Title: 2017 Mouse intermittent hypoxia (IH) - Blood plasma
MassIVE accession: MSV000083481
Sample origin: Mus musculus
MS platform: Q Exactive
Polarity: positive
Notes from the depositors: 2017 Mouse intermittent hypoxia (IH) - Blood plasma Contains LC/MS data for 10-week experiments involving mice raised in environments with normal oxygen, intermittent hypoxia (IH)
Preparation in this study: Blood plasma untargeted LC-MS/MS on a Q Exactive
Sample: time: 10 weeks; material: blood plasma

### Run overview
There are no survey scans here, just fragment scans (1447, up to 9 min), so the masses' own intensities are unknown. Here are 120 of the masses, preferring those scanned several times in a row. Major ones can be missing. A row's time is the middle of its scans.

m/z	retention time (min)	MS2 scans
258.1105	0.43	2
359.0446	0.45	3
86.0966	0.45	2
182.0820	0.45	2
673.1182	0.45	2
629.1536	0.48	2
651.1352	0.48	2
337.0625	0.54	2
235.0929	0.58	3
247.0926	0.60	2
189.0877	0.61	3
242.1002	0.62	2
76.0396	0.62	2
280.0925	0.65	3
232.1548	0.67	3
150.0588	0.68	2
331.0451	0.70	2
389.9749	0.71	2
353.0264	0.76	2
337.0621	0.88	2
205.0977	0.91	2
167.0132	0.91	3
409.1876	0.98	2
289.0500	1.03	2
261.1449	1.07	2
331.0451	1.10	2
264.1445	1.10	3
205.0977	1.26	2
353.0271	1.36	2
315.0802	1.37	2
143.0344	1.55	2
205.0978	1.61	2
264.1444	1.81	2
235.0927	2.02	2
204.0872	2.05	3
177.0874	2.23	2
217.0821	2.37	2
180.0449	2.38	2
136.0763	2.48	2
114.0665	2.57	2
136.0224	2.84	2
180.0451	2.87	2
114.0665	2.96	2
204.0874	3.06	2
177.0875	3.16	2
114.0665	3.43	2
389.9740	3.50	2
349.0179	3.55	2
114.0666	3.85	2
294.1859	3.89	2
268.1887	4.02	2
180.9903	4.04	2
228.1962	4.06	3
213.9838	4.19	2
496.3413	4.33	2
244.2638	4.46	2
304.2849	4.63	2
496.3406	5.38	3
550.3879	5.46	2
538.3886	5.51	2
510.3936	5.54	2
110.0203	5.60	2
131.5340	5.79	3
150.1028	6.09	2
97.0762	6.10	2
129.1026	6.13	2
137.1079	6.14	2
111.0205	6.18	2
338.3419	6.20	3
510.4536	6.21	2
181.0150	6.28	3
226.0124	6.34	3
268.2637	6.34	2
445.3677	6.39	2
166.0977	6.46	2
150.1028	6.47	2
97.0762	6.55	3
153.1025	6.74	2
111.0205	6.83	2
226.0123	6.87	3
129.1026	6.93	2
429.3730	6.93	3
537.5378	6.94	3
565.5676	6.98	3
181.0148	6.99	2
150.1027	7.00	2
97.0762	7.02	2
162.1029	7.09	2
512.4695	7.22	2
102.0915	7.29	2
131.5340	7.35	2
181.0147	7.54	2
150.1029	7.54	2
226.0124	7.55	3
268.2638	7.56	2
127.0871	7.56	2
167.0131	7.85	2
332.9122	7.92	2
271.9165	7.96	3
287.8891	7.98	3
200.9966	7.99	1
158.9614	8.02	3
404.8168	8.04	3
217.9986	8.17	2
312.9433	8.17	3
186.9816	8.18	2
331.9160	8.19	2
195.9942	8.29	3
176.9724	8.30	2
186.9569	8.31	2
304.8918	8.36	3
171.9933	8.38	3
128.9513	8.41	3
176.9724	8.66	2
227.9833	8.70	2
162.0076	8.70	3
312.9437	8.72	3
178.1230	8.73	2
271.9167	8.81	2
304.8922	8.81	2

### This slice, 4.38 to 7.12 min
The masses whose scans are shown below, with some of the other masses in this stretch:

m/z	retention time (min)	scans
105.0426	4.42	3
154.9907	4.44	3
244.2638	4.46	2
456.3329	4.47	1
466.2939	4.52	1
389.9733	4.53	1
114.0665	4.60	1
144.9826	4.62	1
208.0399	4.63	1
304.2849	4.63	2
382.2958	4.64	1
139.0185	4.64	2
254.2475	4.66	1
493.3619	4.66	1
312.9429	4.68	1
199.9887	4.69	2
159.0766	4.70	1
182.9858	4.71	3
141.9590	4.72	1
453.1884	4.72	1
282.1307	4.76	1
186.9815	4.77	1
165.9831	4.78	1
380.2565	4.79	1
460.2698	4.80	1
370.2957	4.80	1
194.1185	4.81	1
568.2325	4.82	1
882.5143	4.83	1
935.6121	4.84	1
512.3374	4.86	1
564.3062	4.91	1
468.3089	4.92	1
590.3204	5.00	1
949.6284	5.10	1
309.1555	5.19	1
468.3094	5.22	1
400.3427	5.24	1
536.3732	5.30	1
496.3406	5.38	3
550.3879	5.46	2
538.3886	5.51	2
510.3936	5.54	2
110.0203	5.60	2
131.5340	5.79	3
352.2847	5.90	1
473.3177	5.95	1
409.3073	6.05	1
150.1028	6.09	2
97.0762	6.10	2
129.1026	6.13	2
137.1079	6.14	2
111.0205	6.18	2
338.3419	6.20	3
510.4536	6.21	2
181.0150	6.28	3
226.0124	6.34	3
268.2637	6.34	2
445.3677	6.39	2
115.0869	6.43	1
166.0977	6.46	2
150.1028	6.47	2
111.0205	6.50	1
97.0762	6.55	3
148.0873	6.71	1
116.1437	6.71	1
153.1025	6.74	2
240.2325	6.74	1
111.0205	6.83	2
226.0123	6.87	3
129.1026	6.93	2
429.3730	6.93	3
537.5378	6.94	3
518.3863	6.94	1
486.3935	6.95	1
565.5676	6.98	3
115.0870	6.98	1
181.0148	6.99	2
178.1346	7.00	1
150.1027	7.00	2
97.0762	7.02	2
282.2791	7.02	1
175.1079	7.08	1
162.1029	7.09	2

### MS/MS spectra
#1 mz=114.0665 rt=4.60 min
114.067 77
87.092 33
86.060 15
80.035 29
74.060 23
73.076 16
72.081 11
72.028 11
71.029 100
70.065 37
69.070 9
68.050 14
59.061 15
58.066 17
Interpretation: Tentative composition C4H8N3O+. The call may need more than this one scan.

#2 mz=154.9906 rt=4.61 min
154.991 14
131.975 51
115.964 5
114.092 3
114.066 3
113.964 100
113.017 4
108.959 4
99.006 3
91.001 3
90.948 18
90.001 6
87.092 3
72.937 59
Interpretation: Reads as inorganic or metal-containing ion. Confidence 0.80.

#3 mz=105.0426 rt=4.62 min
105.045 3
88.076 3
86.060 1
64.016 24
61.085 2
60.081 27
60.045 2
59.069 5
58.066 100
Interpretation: Ion formula C4H6N2Na+; adduct and structure open. Another ion of the same compound would help confirm this.

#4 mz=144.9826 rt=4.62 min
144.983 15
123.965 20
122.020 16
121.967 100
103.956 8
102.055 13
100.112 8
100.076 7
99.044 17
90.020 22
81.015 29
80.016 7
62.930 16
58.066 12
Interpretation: Reads as inorganic or metal-containing ion. This scan alone may not settle the call. Confidence 0.78.

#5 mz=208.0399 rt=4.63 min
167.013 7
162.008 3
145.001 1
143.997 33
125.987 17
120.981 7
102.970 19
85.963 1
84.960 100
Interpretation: Probably not a sample metabolite as such: calcium adduct ion, CaC7H10N3O2+. Confidence 0.80.

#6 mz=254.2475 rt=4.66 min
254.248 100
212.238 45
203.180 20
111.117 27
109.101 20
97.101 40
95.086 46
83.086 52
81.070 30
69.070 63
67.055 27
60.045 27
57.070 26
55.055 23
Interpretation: Ion C16H32NO+, likely [M+H]+ of C16H31NO; structure open. Confidence 0.80.
Ranked candidates for C16H31NO [M+H]+: N-[(E)-tetradec-2-enyl]acetamide, CCCCCCCCCCCC=CCNC(C)=O 10%; something else 90%
Fragment ions: 55.055 C4H7+; 57.070 C4H9+; 60.045 C2H6NO+; 67.055 C5H7+; 69.070 C5H9+; 81.070 C6H9+; 83.086 C6H11+; 95.086 C7H11+; 97.101 C7H13+; 109.101 C8H13+; 111.117 C8H15+; 212.238 C14H30N+; 254.248 C16H32NO+ precursor

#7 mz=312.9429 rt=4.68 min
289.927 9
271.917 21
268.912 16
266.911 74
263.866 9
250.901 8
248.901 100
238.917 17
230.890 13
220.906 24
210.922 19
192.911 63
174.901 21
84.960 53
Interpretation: Reads as inorganic or metal-containing ion. Confidence 0.80.

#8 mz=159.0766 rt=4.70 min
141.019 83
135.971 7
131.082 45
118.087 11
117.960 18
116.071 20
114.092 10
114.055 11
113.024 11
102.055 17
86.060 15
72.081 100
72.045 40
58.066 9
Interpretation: Tentative composition C6H11N2O3+. Confidence 0.69.
Ranked candidates for C6H10N2O3 [M+H]+: 5-methyl-6-oxopiperazine-2-carboxylic acid, CC1NCC(C(=O)O)NC1=O 7%; CC(=N)C(=O)NC(C)C(=O)O (in silico) 6%; CC1NC(C(=O)O)CNC1=O (in silico) 3%; something else 84%
Fragment ions: 58.066 C3H8N+; 72.045 C3H6NO+; 72.081 C4H10N+; 86.060 C4H8NO+; 102.055 C4H8NO2+; 113.024 C5H5O3+; 114.055 C5H8NO2+; 116.071 C5H10NO2+; 131.082 C5H11N2O2+

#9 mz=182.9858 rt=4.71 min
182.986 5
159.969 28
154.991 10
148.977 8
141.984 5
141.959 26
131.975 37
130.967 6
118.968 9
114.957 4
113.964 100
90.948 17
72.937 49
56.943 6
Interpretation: Reads as inorganic or metal-containing ion. Confidence 0.80.

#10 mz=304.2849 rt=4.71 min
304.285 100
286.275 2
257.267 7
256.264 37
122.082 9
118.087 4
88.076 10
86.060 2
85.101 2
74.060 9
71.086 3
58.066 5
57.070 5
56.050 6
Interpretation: Tentatively N,N-bis(2-hydroxyethyl)tridecan-1-amine oxide, CCCCCCCCCCCCC[N+]([O-])(CCO)CCO or a related isomer (C17H37NO3, [M+H]+). Confidence 0.55. Likely class: Organonitrogen compounds.
Fragment ions: 56.050 C3H6N+; 57.070 C4H9+; 58.066 C3H8N+; 71.086 C5H11+; 74.060 C3H8NO+; 85.101 C6H13+; 86.060 C4H8NO+; 88.076 C4H10NO+; 118.087 C5H12NO2+; 122.082 C4H12NO3+; 256.264 C16H34NO+; 286.275 C17H36NO2+; 304.285 C17H38NO3+ precursor

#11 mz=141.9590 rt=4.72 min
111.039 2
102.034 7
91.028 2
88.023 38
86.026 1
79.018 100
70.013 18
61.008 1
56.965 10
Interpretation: No formula scored well. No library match.

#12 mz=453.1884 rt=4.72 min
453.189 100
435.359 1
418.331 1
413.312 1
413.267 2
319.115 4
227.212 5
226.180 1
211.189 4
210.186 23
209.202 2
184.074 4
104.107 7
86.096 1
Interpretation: Tentative composition C24H30NaO7+. Another ion of the same compound would help confirm this.

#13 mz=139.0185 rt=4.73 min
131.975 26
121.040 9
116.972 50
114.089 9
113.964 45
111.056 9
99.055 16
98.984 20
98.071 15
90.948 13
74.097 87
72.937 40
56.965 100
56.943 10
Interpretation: No formula scored well. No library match.

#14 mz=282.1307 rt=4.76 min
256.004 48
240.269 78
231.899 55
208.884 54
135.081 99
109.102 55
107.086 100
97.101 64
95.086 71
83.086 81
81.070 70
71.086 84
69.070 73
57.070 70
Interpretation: Low-mass fragments fit 109.102 C8H13+, 107.086 C8H11+, 97.101 C7H13+, 95.086 C7H11+, 83.086 C6H11+, 81.070 C6H9+, 71.086 C5H11+, 69.070 C5H9+, 57.070 C4H9+. No formula scored well. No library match.

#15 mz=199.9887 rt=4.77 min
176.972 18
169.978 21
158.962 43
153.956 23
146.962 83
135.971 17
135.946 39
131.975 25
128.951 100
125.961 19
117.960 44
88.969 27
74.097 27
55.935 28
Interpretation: Reads as inorganic or metal-containing ion. Confidence 0.80.

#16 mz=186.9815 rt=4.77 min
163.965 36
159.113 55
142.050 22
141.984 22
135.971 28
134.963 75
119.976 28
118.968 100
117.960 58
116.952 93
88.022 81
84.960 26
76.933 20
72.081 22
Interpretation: Reads as inorganic or metal-containing ion. This scan alone may not settle the call. Confidence 0.78.

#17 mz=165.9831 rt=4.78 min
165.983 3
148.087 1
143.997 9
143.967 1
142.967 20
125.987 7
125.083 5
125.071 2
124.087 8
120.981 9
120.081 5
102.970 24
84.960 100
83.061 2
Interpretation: Reads as inorganic or metal-containing ion. Confidence 0.80.

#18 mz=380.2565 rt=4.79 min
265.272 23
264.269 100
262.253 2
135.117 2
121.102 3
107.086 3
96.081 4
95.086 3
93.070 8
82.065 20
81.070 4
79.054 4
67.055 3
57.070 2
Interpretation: Likely the lipid SPBP 18:1;O2 (C18H38NO5P, [M+H]+). Some main peaks are unassigned, so the spectrum may be mixed.

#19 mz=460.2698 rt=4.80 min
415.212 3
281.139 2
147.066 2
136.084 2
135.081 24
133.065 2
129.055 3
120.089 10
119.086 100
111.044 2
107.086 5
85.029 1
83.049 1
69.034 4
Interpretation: Low-mass fragments fit 135.081 C9H11O+, 119.086 C9H11+. No formula scored well. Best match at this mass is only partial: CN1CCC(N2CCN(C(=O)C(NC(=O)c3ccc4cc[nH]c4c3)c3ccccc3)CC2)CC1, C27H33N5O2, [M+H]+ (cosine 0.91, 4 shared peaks).

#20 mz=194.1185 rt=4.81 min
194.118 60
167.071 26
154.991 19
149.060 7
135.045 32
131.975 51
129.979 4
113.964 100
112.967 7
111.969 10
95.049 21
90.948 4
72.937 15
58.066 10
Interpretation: Ion C11H16NO2+, likely [M+H]+ of C11H15NO2; structure open. Some main peaks are unassigned, so the spectrum may be mixed.

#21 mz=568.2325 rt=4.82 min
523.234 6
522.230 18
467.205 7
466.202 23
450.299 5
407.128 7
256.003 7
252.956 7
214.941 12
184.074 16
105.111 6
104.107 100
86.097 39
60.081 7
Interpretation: Losses from the precursor: CH2O2 to 522.230. Low-mass fragments fit 104.107 C5H14NO+, 86.097 C5H12N+, 60.081 C3H10N+. No formula scored well. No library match.

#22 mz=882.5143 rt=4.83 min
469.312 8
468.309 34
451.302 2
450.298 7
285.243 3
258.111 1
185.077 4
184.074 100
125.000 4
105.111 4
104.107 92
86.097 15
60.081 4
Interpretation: Low-mass fragments fit 104.107 C5H14NO+, 86.097 C5H12N+. No formula scored well. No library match.

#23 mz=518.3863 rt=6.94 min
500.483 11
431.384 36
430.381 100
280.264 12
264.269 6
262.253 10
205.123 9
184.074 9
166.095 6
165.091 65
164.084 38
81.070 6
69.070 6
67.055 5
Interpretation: Low-mass fragments fit 81.070 C6H9+, 69.070 C5H9+, 67.055 C5H7+. No formula scored well. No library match.

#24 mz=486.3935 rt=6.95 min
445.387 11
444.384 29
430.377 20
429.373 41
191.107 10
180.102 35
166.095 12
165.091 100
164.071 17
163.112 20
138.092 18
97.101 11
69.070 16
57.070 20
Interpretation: Ion C31H52NO3+, likely [M+H]+ of C31H51NO3; structure open. Confidence 0.72.
Fragment ions: 57.070 C4H9+; 69.070 C5H9+; 97.101 C7H13+; 138.092 C8H12NO+; 163.112 C11H15O+; 164.071 C9H10NO2+; 165.091 C10H13O2+; 180.102 C10H14NO2+; 191.107 C12H15O2+; 429.373 C29H49O2+; 444.384 C29H50NO2+

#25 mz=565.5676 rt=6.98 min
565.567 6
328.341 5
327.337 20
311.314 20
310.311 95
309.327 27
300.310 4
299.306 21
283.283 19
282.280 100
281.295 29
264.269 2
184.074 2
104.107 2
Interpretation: [M+H]+ of C36H72N2O2; probably N-[2-(hexadecanoylamino)ethyl]octadecanamide, CCCCCCCCCCCCCCCCCC(=O)NCCNC(=O)CCCCCCCCCCCCCCC or a near isomer. Confidence 0.73.
Fragment ions: 281.295 C18H37N2+; 282.280 C18H36NO+; 299.306 C18H39N2O+; 309.327 C20H41N2+; 310.311 C20H40NO+; 327.337 C20H43N2O+; 565.567 C36H73N2O2+ precursor

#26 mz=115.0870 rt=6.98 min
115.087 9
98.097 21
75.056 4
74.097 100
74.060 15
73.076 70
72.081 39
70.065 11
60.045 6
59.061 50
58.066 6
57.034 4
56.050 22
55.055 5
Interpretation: Ion C5H11N2O+, likely [M+H]+ of C5H10N2O; structure open. Confidence 0.97.
Fragment ions: 55.055 C4H7+; 56.050 C3H6N+; 57.034 C3H5O+; 58.066 C3H8N+; 59.061 C2H7N2+; 60.045 C2H6NO+; 70.065 C4H8N+; 72.081 C4H10N+; 73.076 C3H9N2+; 74.060 C3H8NO+; 75.056 C2H7N2O+; 115.087 C5H11N2O+ precursor

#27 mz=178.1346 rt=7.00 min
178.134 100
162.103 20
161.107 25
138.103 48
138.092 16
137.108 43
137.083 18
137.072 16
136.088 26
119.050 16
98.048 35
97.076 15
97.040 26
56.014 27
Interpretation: Tentative composition C10H16N3+. Confidence 0.84.
Fragment ions: 97.076 C5H9N2+; 136.088 C7H10N3+; 137.108 C8H13N2+; 138.103 C7H12N3+; 161.107 C10H13N2+; 162.103 C9H12N3+; 178.134 C10H16N3+ precursor

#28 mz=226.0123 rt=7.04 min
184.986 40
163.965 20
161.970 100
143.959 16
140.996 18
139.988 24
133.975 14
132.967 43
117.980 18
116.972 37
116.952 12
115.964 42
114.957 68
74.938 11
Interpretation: Reads as inorganic or metal-containing ion. Confidence 0.80.

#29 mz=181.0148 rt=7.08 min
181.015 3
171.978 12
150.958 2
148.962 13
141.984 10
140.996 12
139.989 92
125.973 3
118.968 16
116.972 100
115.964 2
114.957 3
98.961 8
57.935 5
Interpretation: Reads as inorganic or metal-containing ion. Confidence 0.80.

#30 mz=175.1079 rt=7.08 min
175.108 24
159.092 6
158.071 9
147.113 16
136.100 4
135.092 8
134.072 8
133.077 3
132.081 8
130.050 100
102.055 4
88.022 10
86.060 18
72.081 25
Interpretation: Losses from the precursor: CO to 147.113, C2H7N to 130.050. Low-mass fragments fit 147.113 C6H15N2O2+, 130.050 C5H8NO3+, 86.060 C4H8NO+, 72.081 C4H10N+. No formula scored well. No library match.

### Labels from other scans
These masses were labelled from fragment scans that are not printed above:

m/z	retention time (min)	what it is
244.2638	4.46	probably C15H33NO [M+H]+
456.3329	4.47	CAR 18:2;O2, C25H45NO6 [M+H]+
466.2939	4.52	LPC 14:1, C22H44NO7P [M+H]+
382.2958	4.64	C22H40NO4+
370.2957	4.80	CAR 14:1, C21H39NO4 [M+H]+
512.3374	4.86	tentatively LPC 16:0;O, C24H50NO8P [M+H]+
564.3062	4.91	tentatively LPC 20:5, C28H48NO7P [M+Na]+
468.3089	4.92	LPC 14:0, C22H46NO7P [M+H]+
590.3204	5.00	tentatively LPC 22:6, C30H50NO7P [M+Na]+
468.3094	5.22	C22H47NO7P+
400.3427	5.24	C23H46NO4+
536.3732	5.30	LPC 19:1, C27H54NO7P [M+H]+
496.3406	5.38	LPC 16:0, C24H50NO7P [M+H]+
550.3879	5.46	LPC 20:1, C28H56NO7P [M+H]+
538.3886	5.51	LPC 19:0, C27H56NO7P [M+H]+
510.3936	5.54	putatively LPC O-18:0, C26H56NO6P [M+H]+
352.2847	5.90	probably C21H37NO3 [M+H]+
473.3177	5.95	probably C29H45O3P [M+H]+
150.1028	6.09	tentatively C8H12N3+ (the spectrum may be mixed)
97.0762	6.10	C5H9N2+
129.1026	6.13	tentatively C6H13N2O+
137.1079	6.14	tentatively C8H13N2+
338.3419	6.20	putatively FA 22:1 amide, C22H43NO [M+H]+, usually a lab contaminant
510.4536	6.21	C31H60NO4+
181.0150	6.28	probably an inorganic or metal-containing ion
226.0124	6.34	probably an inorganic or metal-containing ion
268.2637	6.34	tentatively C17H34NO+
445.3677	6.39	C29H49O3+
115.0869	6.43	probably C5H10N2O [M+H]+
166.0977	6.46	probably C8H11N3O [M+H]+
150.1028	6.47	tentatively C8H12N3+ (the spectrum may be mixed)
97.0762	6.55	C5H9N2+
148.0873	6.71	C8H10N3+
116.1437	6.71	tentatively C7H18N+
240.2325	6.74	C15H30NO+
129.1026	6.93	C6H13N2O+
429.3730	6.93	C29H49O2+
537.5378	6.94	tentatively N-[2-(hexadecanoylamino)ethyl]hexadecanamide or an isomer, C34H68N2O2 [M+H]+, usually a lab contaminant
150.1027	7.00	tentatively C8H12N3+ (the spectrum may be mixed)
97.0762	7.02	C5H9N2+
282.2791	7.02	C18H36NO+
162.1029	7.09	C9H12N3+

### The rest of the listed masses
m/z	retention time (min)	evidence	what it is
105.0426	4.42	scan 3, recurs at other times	probably C4H6N2Na+ (perhaps background, or a peak's tail)
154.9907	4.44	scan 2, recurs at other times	probably an inorganic or metal-containing ion (perhaps background, or a peak's tail)
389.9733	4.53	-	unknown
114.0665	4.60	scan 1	tentatively C4H8N3O+
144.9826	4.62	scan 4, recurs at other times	probably an inorganic or metal-containing ion (perhaps background, or a peak's tail)
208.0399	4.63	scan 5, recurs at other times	probably a calcium adduct ion (perhaps background, or a peak's tail)
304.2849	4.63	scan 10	tentatively N,N-bis(2-hydroxyethyl)tridecan-1-amine oxide or an isomer, C17H37NO3 [M+H]+, usually a lab contaminant
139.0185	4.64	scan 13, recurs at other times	unknown (perhaps background, or a peak's tail)
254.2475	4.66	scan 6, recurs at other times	probably C16H31NO [M+H]+ (perhaps background, or a peak's tail)
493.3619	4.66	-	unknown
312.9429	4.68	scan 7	probably an inorganic or metal-containing ion
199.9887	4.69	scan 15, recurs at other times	probably an inorganic or metal-containing ion (perhaps background, or a peak's tail)
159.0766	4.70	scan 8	tentatively C6H11N2O3+
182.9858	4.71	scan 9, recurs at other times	probably an inorganic or metal-containing ion (perhaps background, or a peak's tail)
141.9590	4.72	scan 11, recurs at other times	unknown (perhaps background, or a peak's tail)
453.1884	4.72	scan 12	tentatively C24H30NaO7+
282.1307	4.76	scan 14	unknown
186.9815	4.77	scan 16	probably an inorganic or metal-containing ion
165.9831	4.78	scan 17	probably an inorganic or metal-containing ion
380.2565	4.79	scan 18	likely SPBP 18:1;O2, C18H38NO5P [M+H]+ (the spectrum may be mixed)
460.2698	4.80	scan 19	unknown
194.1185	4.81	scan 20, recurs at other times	probably C11H15NO2 [M+H]+ (the spectrum may be mixed) (perhaps background, or a peak's tail)
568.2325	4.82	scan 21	unknown
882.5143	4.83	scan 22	unknown
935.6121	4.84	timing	probably [2M+H]+ of the molecule that gives 468.3089 (LPC 14:0)
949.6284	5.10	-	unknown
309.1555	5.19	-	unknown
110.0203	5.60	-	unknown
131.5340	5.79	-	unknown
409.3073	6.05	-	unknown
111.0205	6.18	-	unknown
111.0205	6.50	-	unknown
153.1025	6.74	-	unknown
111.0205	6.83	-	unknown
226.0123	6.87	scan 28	probably an inorganic or metal-containing ion
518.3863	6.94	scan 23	unknown
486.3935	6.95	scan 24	probably C31H51NO3 [M+H]+
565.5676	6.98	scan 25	likely N-[2-(hexadecanoylamino)ethyl]octadecanamide or an isomer, C36H72N2O2 [M+H]+, usually a lab contaminant
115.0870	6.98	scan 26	probably C5H10N2O [M+H]+
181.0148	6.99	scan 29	probably an inorganic or metal-containing ion
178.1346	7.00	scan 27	tentatively C10H16N3+
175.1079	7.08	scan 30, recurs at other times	unknown (perhaps background, or a peak's tail)

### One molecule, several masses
- At 4.92 min, 2 masses probably come from one molecule, LPC 14:0 (C22H46NO7P): 468.3089 [M+H]+ and 935.6121 [2M+H]+.